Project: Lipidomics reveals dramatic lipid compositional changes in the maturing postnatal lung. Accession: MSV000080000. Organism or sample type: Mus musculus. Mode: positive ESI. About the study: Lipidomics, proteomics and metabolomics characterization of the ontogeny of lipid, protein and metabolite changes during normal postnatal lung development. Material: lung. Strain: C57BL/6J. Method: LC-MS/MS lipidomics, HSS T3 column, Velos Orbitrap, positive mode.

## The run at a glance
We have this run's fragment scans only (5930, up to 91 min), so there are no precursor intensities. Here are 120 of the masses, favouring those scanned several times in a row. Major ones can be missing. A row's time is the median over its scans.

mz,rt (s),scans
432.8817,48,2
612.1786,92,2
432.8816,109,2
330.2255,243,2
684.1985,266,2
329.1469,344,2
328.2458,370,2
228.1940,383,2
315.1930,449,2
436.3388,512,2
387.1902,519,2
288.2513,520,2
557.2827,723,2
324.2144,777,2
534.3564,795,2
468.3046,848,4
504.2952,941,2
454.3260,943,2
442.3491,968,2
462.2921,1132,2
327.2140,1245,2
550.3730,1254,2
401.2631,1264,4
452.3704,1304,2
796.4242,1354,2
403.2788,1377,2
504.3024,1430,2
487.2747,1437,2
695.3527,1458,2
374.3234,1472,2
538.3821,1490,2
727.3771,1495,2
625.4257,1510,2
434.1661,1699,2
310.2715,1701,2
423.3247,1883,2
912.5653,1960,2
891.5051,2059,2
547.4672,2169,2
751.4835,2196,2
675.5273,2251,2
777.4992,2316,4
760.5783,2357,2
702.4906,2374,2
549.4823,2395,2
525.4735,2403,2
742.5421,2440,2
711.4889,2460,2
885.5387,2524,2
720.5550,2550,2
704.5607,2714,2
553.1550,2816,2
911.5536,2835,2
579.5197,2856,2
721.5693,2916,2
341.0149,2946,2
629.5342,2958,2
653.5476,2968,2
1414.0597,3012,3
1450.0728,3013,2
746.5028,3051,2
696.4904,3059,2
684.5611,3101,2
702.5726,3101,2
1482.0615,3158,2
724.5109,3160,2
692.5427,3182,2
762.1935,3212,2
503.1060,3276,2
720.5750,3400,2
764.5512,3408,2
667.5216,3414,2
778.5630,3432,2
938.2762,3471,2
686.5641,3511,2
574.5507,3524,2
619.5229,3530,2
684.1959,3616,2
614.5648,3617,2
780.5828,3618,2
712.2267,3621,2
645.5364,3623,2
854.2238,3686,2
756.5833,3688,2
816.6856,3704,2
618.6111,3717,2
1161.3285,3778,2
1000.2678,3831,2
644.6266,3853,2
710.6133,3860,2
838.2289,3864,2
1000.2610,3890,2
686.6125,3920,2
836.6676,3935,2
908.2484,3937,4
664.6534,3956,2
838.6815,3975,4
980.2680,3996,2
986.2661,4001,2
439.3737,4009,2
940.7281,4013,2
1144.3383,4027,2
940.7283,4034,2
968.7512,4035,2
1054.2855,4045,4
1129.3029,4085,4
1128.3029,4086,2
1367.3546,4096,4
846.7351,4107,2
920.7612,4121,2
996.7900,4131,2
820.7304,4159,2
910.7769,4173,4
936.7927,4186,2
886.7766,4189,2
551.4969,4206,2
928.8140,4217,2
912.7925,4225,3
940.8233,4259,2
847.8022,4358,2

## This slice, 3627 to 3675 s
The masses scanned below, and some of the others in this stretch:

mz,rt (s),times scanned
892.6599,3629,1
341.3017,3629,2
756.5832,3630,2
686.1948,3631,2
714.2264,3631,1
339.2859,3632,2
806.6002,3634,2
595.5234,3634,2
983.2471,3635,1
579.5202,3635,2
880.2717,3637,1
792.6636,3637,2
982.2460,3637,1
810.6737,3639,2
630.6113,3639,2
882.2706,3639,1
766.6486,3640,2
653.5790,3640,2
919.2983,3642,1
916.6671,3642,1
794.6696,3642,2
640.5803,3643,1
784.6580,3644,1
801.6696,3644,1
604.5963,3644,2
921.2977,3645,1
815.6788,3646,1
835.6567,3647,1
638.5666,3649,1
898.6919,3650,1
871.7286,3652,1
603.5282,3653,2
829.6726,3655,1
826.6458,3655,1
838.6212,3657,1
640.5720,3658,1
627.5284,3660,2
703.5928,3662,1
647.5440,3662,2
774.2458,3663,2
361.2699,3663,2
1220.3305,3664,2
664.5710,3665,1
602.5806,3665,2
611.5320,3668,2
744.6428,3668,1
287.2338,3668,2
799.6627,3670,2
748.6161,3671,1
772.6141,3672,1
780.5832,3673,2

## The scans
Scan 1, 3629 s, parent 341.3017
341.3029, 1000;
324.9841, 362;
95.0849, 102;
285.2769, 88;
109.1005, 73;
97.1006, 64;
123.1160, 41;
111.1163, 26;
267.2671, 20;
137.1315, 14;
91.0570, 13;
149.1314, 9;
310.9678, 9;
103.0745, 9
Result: Ion formula C21H41O3+; adduct and structure open. Likely class: Glycerolipids.
Peaks: m/z 95.0849 C7H11+; m/z 97.1006 C7H13+; m/z 109.1005 C8H13+; m/z 111.1163 C8H15+; m/z 123.1160 C9H15+; m/z 267.2671 C18H35O+; m/z 285.2769 C18H37O2+; m/z 341.3029 C21H41O3+ (precursor)

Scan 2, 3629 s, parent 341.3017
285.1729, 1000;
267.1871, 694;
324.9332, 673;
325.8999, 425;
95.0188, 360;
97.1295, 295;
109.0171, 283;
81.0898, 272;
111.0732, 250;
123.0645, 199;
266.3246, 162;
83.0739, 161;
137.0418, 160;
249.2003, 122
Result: Ion formula C21H41O3+; adduct and structure open. This scan alone may not settle the call. Much of the strong signal is not assigned to this ion.

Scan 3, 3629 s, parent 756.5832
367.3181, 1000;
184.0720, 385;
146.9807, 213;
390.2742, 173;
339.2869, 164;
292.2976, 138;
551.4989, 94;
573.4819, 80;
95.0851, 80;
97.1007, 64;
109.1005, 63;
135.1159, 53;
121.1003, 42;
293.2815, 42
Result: Ion formula C43H83NO7P+; adduct and structure open.
Peaks: m/z 95.0851 C7H11+; m/z 97.1007 C7H13+; m/z 109.1005 C8H13+; m/z 121.1003 C9H13+; m/z 135.1159 C10H15+; m/z 184.0720 C5H15NO4P+; m/z 292.2976 C20H38N+; m/z 293.2815 C20H37O+; m/z 339.2869 C21H39O3+; m/z 367.3181 C23H43O3+; m/z 390.2742 C20H41NO4P+; m/z 551.4989 C35H67O4+; m/z 573.4819 C37H65O4+

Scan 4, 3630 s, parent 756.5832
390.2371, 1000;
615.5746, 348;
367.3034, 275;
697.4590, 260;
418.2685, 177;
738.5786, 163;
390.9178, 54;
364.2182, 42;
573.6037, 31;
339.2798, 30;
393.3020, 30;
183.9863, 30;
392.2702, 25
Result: Ion C43H83NO7P+, likely [M+H]+ of C43H82NO7P; structure open.
Peaks: m/z 390.2371 C19H37NO5P+; m/z 418.2685 C21H41NO5P+

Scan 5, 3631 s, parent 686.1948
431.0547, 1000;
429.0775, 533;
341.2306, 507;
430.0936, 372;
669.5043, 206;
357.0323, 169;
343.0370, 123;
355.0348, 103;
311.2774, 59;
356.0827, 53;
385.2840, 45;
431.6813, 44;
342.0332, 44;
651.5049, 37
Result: Reads as siloxane background ion. This scan alone may not settle the call.

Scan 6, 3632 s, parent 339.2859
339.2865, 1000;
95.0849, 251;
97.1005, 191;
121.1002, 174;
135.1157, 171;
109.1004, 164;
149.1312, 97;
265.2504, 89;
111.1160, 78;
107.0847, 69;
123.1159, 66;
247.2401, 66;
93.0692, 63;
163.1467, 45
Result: Ion formula C21H39O3+; adduct and structure open.
Peaks: m/z 93.0692 C7H9+; m/z 95.0849 C7H11+; m/z 97.1005 C7H13+; m/z 107.0847 C8H11+; m/z 109.1004 C8H13+; m/z 111.1160 C8H15+; m/z 121.1002 C9H13+; m/z 123.1159 C9H15+; m/z 135.1157 C10H15+; m/z 149.1312 C11H17+; m/z 163.1467 C12H19+; m/z 247.2401 C18H31+; m/z 265.2504 C18H33O+; m/z 339.2865 C21H39O3+ (precursor)

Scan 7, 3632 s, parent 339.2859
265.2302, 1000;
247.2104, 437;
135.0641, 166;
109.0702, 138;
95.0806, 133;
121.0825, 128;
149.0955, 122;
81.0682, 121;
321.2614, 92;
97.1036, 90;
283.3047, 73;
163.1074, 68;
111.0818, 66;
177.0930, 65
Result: Ion formula C21H39O3+; adduct and structure open. This scan alone may not settle the call. Much of the strong signal is not assigned to this ion.

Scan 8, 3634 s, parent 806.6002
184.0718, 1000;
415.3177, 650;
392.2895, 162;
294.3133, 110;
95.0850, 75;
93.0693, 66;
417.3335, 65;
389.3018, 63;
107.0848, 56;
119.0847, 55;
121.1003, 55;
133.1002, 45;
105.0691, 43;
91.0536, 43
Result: Ion formula probably C47H85NO7P+.
Peaks: m/z 91.0536 C7H7+; m/z 93.0693 C7H9+; m/z 95.0850 C7H11+; m/z 105.0691 C8H9+; m/z 107.0848 C8H11+; m/z 119.0847 C9H11+; m/z 121.1003 C9H13+; m/z 133.1002 C10H13+; m/z 184.0718 C5H15NO4P+; m/z 294.3133 C20H40N+; m/z 389.3018 C25H41O3+; m/z 392.2895 C20H43NO4P+; m/z 415.3177 C27H43O3+; m/z 417.3335 C27H45O3+

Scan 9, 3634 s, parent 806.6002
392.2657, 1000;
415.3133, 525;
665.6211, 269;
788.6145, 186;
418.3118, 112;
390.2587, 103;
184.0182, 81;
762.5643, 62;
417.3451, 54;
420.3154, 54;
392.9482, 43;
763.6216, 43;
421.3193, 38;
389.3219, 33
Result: Ion formula probably C47H85NO7P+. This scan alone may not settle the call.
Peaks: m/z 417.3451 C24H50O3P+; m/z 665.6211 C46H81O2+

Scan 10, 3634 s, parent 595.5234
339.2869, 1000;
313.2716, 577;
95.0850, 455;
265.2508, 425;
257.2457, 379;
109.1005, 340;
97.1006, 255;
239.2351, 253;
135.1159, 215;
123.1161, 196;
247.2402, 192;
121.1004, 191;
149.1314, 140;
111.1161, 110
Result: Ion C37H71O5+, likely [M+H]+ of C37H70O5; structure open.
Peaks: m/z 95.0850 C7H11+; m/z 97.1006 C7H13+; m/z 109.1005 C8H13+; m/z 111.1161 C8H15+; m/z 121.1004 C9H13+; m/z 123.1161 C9H15+; m/z 135.1159 C10H15+; m/z 149.1314 C11H17+; m/z 239.2351 C16H31O+; m/z 247.2402 C18H31+; m/z 257.2457 C16H33O2+; m/z 265.2508 C18H33O+; m/z 313.2716 C19H37O3+; m/z 339.2869 C21H39O3+

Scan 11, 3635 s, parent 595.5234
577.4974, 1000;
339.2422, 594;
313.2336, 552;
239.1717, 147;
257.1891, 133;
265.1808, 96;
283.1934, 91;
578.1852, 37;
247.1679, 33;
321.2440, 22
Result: Ion formula C37H71O5+; adduct and structure open. This scan alone may not settle the call. Much of the strong signal is not assigned to this ion.

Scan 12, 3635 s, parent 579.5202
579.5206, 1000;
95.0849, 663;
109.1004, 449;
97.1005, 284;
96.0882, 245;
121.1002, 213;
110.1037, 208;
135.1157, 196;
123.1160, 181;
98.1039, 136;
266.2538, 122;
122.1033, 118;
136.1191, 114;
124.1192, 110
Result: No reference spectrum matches. No confident formula. Low-mass fragments fit 135.1157 C10H15+, 123.1160 C9H15+, 121.1002 C9H13+, 109.1004 C8H13+, 97.1005 C7H13+, 95.0849 C7H11+.

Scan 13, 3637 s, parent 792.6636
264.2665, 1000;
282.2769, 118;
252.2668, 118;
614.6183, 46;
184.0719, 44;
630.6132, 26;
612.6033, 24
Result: Probably HexCer 42:2;O2, C48H91NO8, as [M+H-H2O]+.
Peaks: m/z 252.2668 C17H34N+; m/z 264.2665 C18H34N+; m/z 282.2769 C18H36NO+; m/z 614.6183 C42H80NO+

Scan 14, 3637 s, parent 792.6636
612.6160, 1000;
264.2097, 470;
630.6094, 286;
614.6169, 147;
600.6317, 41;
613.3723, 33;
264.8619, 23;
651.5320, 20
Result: Probably HexCer 42:2;O2, C48H91NO8, as [M+H-H2O]+. This scan alone may not settle the call.
Peaks: m/z 612.6160 C43H80O+•; m/z 614.6169 C42H80NO+

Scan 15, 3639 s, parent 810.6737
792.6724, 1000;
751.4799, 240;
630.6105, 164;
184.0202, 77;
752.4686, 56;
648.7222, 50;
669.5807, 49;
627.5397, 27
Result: Ion formula probably C48H92NO8+.

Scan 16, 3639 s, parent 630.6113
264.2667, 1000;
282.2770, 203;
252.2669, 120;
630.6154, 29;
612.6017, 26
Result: Ion formula C42H80NO2+; adduct and structure open.
Peaks: m/z 252.2669 C17H34N+; m/z 264.2667 C18H34N+; m/z 282.2770 C18H36NO+; m/z 630.6154 C42H80NO2+ (precursor)

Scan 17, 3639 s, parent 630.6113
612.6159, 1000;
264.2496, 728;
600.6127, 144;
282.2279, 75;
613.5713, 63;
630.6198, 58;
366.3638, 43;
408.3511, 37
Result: Ion formula C42H80NO2+; adduct and structure open. This scan alone may not settle the call. Much of the strong signal is not assigned to this ion.

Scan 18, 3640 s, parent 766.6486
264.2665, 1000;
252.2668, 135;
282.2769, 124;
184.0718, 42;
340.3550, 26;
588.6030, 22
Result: Ion C46H88NO7+, likely [M+H-H2O]+ of C46H89NO8; structure open.
Peaks: m/z 252.2668 C17H34N+; m/z 264.2665 C18H34N+; m/z 282.2769 C18H36NO+

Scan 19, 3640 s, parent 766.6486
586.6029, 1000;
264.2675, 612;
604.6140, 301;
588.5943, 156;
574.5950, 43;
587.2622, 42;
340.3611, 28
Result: A weak lead: HexCer 40:1;O2, C46H89NO8, [M+H-H2O]+.
Peaks: m/z 264.2675 C18H34N+

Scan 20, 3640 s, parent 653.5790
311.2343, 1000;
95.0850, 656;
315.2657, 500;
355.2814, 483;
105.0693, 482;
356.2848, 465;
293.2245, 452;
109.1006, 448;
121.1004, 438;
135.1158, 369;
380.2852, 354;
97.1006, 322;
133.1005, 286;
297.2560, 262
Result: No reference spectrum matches. Tentative formulas, best first: C39H77N2O5+ 0.23. Low-mass fragments fit 135.1158 C10H15+, 133.1005 C10H13+, 121.1004 C9H13+, 109.1006 C8H13+, 105.0693 C8H9+, 97.1006 C7H13+, 95.0850 C7H11+.

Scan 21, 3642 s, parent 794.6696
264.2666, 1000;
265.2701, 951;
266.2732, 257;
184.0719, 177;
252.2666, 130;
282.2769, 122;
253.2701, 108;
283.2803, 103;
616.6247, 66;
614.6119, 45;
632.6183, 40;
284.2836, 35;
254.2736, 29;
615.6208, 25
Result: A weak lead: HexCer 42:2;O2, C48H91NO8, [M+H-H2O]+. What was isolated is the M+2 isotope of that ion.

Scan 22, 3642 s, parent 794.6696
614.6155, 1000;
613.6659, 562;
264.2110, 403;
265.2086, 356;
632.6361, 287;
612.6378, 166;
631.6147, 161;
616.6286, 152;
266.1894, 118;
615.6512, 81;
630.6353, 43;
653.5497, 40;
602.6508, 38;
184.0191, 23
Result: Ion formula probably C48H90NO7+. What was isolated is the M+2 isotope of that ion.

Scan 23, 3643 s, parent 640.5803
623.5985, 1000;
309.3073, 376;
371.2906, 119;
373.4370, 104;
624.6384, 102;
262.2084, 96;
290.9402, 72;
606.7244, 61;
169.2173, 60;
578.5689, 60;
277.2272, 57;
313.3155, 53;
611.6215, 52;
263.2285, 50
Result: Ion formula probably C39H78NO5+. This scan alone may not settle the call. Much of the strong signal is not assigned to this ion.

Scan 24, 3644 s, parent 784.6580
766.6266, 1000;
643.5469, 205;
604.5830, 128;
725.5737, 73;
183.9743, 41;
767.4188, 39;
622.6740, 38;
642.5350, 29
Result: Ion formula probably C46H90NO8+. This scan alone may not settle the call.
Peaks: m/z 643.5469 C38H75O7+; m/z 766.6266 C46H86O8+•

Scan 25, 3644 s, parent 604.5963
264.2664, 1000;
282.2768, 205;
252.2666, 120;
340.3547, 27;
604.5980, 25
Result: Lipid: Cer 18:1;O2/22:0 (C40H79NO3, [M+H-H2O]+).
Peaks: m/z 252.2666 C17H34N+; m/z 264.2664 C18H34N+; m/z 282.2768 C18H36NO+; m/z 604.5980 C40H78NO2+ (precursor)

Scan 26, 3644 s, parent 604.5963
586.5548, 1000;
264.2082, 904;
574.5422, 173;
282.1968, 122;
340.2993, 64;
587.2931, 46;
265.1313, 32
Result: Ion formula C40H78NO2+; adduct and structure open. This scan alone may not settle the call. Much of the strong signal is not assigned to this ion.

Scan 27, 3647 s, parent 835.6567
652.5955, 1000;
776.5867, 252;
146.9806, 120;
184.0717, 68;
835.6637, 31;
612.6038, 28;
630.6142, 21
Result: Ion C47H93N2NaO6P+, likely [M+Na]+ of C47H93N2O6P; structure open.
Peaks: m/z 146.9806 C2H5NaO4P+; m/z 776.5867 C44H84NNaO6P+; m/z 835.6637 C47H93N2NaO6P+ (precursor)

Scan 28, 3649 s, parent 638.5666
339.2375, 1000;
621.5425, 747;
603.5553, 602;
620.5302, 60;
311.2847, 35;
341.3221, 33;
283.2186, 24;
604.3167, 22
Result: Ion formula C39H76NO5+; adduct and structure open. Likely class: Glycerolipids.
Peaks: m/z 339.2375 C19H33NO4+•; m/z 603.5553 C39H73NO3+•; m/z 621.5425 C39H73O5+

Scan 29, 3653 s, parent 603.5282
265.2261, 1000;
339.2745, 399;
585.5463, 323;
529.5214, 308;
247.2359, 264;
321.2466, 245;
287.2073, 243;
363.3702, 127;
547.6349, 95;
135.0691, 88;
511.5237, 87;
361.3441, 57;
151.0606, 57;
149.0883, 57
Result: Ion formula C39H71O4+; adduct and structure open. This scan alone may not settle the call. Much of the strong signal is not assigned to this ion.

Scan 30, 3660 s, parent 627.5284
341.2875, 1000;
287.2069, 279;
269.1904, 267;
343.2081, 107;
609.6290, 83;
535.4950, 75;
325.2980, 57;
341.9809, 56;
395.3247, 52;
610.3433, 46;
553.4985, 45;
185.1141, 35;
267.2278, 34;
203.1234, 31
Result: Ion formula C41H71O4+; adduct and structure open. This scan alone may not settle the call. Much of the strong signal is not assigned to this ion.

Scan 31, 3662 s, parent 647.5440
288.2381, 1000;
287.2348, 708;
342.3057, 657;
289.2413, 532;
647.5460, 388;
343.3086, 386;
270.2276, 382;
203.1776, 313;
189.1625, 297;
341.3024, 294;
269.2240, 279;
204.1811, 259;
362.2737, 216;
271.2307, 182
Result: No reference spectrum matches. No confident formula.

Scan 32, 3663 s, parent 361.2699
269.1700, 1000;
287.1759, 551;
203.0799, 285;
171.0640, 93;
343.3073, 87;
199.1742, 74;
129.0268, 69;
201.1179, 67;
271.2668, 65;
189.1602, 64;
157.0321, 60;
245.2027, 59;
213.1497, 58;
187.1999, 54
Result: Ion formula C23H37O3+; adduct and structure open. This scan alone may not settle the call. Much of the strong signal is not assigned to this ion.

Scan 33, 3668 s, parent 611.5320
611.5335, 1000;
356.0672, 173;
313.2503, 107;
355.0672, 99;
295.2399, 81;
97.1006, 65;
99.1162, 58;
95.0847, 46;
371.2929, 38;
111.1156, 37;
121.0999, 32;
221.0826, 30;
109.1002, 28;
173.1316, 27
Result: Ion formula probably C41H71O3+.
Peaks: m/z 95.0847 C7H11+; m/z 97.1006 C7H13+; m/z 99.1162 C7H15+; m/z 109.1002 C8H13+; m/z 111.1156 C8H15+; m/z 121.0999 C9H13+; m/z 173.1316 C13H17+; m/z 295.2399 C22H31+; m/z 313.2503 C22H33O+; m/z 371.2929 C25H39O2+; m/z 611.5335 C41H71O3+ (precursor)

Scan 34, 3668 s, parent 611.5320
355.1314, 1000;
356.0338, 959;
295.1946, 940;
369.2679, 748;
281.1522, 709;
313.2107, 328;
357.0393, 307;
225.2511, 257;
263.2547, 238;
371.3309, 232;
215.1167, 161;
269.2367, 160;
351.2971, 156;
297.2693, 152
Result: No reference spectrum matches. No confident formula.

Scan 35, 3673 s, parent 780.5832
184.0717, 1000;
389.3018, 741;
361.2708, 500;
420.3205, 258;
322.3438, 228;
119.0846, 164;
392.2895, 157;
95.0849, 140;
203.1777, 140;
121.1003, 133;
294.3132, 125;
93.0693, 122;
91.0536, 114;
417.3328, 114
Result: Ion formula C45H83NO7P+; adduct and structure open.
Peaks: m/z 91.0536 C7H7+; m/z 93.0693 C7H9+; m/z 95.0849 C7H11+; m/z 119.0846 C9H11+; m/z 121.1003 C9H13+; m/z 184.0717 C5H15NO4P+; m/z 203.1777 C15H23+; m/z 294.3132 C20H40N+; m/z 322.3438 C22H44N+; m/z 361.2708 C23H37O3+; m/z 389.3018 C25H41O3+; m/z 392.2895 C20H43NO4P+; m/z 417.3328 C27H45O3+; m/z 420.3205 C22H47NO4P+

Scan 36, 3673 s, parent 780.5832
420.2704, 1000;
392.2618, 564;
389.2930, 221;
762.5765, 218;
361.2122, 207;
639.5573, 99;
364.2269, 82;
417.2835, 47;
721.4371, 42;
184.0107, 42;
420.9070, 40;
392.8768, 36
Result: Ion formula probably C45H83NO7P+.

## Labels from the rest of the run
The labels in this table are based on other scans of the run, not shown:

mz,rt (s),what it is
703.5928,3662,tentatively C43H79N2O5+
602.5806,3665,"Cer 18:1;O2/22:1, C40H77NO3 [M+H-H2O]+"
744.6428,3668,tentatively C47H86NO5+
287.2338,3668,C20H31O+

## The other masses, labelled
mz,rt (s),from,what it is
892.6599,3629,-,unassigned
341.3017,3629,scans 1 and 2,C21H41O3+
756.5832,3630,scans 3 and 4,probably C43H82NO7P [M+H]+
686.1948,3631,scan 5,probably a siloxane background ion
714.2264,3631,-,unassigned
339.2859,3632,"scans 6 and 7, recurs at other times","C21H39O3+ (perhaps background, or a peak's tail)"
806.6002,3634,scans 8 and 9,tentatively C47H85NO7P+
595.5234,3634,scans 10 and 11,probably C37H70O5 [M+H]+
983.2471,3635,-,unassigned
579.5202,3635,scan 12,unassigned
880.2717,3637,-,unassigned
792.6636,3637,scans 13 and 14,"likely HexCer 42:2;O2, C48H91NO8 [M+H-H2O]+"
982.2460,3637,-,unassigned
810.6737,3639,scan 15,tentatively C48H92NO8+
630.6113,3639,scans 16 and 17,C42H80NO2+
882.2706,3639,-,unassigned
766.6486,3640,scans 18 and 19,"tentatively HexCer 40:1;O2, C46H89NO8 [M+H-H2O]+"
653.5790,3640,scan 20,unassigned
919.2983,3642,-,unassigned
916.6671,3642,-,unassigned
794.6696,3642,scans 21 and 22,perhaps an isotope peak of C48H90NO7+
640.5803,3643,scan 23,tentatively C39H78NO5+ (the spectrum may be mixed)
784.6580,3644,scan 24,tentatively C46H90NO8+
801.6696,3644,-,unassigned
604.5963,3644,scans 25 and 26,"Cer 18:1;O2/22:0, C40H79NO3 [M+H-H2O]+"
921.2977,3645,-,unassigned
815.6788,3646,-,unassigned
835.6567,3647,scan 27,probably C47H93N2O6P [M+Na]+
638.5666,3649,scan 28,C39H76NO5+
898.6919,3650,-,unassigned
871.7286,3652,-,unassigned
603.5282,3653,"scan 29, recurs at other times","probably C39H71O4+ (the spectrum may be mixed) (perhaps background, or a peak's tail)"
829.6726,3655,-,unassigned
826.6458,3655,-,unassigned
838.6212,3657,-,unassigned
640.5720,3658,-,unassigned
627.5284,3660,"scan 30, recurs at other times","probably C41H71O4+ (the spectrum may be mixed) (perhaps background, or a peak's tail)"
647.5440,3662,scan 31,unassigned
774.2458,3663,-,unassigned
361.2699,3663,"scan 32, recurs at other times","probably C23H37O3+ (the spectrum may be mixed) (perhaps background, or a peak's tail)"
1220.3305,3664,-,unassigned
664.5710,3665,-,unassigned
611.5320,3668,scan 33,tentatively C41H71O3+
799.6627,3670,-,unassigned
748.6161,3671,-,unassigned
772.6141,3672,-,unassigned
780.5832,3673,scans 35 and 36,C45H83NO7P+